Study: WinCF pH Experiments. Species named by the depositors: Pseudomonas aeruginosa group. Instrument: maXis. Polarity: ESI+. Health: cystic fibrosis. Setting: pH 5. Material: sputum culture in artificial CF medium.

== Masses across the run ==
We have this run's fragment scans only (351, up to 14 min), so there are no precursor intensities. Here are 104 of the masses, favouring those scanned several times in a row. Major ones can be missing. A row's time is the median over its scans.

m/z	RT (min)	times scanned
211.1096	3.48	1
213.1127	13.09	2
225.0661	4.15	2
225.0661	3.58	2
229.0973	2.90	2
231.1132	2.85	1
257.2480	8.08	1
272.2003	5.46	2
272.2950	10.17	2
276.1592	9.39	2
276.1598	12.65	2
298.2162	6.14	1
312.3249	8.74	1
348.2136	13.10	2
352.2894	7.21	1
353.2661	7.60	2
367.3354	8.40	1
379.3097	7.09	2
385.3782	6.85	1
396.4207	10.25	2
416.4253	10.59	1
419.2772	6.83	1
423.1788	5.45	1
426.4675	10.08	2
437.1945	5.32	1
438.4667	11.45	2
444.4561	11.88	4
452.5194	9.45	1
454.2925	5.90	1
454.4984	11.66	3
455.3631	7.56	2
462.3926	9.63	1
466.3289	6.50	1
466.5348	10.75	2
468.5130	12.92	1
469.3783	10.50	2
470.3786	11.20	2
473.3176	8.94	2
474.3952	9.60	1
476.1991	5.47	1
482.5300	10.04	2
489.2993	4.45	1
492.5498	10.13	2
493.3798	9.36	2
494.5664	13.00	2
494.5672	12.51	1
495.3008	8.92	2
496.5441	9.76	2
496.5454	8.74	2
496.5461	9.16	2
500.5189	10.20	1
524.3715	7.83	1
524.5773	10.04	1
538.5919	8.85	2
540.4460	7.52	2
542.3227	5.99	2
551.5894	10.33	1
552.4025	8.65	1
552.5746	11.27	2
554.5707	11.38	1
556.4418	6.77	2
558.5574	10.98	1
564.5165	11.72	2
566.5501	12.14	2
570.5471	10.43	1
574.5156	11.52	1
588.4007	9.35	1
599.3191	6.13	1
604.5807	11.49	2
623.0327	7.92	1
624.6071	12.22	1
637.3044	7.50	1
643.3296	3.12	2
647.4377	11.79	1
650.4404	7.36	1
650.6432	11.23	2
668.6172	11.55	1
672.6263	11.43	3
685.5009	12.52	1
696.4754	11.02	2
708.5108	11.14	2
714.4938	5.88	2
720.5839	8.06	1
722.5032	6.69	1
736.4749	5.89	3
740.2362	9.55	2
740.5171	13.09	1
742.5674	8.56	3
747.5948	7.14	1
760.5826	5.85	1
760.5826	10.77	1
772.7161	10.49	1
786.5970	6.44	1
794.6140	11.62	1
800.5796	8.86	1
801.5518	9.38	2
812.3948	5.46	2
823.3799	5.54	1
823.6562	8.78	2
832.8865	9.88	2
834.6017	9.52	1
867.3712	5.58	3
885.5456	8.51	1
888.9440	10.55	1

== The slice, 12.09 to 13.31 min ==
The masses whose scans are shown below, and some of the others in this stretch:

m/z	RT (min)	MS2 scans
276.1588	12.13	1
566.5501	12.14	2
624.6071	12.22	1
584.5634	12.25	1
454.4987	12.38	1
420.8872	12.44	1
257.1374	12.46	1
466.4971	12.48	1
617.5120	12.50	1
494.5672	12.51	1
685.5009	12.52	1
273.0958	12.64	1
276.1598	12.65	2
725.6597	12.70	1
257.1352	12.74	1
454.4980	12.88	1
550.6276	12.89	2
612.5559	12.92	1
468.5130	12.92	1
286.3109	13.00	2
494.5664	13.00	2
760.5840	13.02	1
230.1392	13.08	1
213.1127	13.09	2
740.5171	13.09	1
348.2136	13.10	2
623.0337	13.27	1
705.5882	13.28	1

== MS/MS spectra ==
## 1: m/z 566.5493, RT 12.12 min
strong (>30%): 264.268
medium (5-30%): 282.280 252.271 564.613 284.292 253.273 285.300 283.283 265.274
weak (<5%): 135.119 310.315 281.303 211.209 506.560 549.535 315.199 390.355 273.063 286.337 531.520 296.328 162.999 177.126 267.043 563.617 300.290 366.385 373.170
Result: Lipid: Cer 18:1;O2/18:0 (C36H71NO3, [M+H]+).
Peaks:
282.280: C18H36NO+
264.268: C18H34N+

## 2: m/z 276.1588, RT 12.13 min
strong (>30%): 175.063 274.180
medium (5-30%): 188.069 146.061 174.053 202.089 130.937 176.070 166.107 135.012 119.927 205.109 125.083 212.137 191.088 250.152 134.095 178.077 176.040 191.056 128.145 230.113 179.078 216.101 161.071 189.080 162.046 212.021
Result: Likely formula C16H21NO3 ([M+H]+, ion C16H22NO3+).
Peaks:
216.101: C13H14NO2+
176.070: C10H10NO2+
175.063: C10H9NO2+•
146.061: C9H8NO+
Possible structures for C16H21NO3 [M+H]+ (probability):
3-hydroxy-2-(7-hydroxyheptyl)-1H-quinolin-4-one, OCCCCCCCc1nc2ccccc2c(O)c1O (in silico), p=0.10
CCCC(O)CCCc1nc2ccccc2c(O)c1O (in silico), p=0.09
other, p=0.81

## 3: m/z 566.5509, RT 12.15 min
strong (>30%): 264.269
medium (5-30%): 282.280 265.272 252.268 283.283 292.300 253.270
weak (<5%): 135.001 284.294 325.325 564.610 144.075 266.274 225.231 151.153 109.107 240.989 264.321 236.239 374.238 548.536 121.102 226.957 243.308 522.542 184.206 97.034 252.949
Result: Lipid: Cer 18:1;O2/18:0 (C36H71NO3, [M+H]+).
Peaks:
292.300: C20H38N+
284.294: C18H38NO+
282.280: C18H36NO+
264.269: C18H34N+
252.268: C17H34N+

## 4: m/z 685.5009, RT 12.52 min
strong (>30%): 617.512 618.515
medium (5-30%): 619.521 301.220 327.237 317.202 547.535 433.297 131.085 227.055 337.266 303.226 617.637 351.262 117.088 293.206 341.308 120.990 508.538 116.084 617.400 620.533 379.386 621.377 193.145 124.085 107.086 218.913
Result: Low-mass fragments fit 131.085 C10H11+, 107.086 C8H11+.

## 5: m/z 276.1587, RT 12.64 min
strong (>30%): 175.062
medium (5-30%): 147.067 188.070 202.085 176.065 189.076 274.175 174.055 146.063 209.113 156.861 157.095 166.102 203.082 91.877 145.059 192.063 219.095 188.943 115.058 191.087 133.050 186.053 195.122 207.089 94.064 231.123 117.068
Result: Likely formula C16H21NO3 ([M+H]+, ion C16H22NO3+).
Peaks:
202.085: C12H12NO2+
188.070: C11H10NO2+
175.062: C10H9NO2+•
174.055: C10H8NO2+
147.067: C9H9NO+•

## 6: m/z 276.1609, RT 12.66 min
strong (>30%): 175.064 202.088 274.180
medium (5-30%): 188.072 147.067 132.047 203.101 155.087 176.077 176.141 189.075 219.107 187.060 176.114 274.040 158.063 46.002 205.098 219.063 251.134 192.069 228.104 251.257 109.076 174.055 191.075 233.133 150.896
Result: Likely formula C16H21NO3 ([M+H]+, ion C16H22NO3+). This scan alone may not settle the call.
Peaks:
188.072: C11H10NO2+
175.064: C10H9NO2+•
174.055: C10H8NO2+
147.067: C9H9NO+•

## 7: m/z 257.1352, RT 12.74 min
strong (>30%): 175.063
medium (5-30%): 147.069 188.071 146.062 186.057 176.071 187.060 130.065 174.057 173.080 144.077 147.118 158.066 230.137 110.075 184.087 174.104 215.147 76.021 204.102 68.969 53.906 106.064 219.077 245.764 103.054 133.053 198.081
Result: Low-mass fragments fit 103.054 C8H7+.

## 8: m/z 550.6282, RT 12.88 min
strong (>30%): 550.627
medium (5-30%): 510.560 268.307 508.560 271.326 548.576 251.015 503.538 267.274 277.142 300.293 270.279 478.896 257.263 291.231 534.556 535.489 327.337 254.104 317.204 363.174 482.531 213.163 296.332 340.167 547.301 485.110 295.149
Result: Best ion formula, uncertain: C38H80N+.

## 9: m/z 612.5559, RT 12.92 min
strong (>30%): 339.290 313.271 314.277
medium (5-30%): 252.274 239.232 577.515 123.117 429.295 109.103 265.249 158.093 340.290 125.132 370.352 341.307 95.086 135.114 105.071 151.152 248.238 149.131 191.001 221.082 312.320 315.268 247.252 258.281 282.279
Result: diacylglycerol; DG 16:0_18:1; C37H70O5; [M+NH4]+.
Peaks:
577.515: C37H69O4+
339.290: C21H39O3+
315.268: C22H35O+
313.271: C19H37O3+
282.279: C18H36NO+
248.238: C17H30N+
125.132: C9H17+
123.117: C9H15+
95.086: C7H11+

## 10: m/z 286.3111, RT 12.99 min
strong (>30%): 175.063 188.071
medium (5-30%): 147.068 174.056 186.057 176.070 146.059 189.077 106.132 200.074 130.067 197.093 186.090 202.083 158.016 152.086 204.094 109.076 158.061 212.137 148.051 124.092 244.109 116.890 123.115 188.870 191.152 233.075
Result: Unknown.

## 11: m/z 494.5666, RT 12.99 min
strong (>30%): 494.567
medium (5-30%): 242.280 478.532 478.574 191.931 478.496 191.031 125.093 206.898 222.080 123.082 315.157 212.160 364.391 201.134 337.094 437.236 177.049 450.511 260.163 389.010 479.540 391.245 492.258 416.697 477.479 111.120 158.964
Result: Best ion formula, uncertain: C34H72N+. This scan alone may not settle the call. Much of the strong signal is not assigned to this ion.

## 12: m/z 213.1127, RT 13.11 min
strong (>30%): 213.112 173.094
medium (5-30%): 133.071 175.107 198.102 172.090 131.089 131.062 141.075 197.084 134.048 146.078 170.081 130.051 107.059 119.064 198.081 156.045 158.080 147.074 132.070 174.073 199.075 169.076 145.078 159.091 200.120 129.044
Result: Low-mass fragments fit 159.091 C10H11N2+, 129.044 C8H5N2+. Often a marker: 159.091 (tryptophan immonium); isomers are possible.

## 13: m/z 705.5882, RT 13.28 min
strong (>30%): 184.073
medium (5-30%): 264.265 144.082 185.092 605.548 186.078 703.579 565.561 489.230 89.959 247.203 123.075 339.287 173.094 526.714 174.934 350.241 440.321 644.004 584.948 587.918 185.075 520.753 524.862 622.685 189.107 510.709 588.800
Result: [M+H]+ of SM 34:0;O2, C39H81N2O6P (rule-based lipid annotation).
Peaks:
339.287: C21H39O3+
247.203: C12H27N2O3+
185.092: C8H13N2O3+
184.073: C5H15NO4P+
123.075: C3H11N2O3+

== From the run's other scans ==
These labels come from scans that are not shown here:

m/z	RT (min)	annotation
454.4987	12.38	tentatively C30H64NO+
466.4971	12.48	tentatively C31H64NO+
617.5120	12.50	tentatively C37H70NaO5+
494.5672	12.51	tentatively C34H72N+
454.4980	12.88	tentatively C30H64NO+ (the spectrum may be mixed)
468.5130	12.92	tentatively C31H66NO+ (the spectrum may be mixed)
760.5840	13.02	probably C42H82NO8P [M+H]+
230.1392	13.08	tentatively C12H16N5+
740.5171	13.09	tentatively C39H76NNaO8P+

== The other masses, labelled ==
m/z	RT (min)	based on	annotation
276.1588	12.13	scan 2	probably C16H21NO3 [M+H]+
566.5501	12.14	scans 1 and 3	Cer 18:1;O2/18:0, C36H71NO3 [M+H]+
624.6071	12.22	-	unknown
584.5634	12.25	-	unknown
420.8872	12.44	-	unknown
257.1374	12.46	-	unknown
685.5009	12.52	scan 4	unknown
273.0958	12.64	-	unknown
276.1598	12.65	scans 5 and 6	probably C16H21NO3 [M+H]+
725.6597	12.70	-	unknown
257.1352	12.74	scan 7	unknown
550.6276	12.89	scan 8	tentatively C38H80N+
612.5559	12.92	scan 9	DG 16:0_18:1, C37H70O5 [M+NH4]+
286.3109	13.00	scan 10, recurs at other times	unknown (perhaps background, or a peak's tail)
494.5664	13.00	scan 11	tentatively C34H72N+ (the spectrum may be mixed)
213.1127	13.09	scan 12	unknown
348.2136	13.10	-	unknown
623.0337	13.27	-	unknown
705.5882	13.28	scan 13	SM 34:0;O2, C39H81N2O6P [M+H]+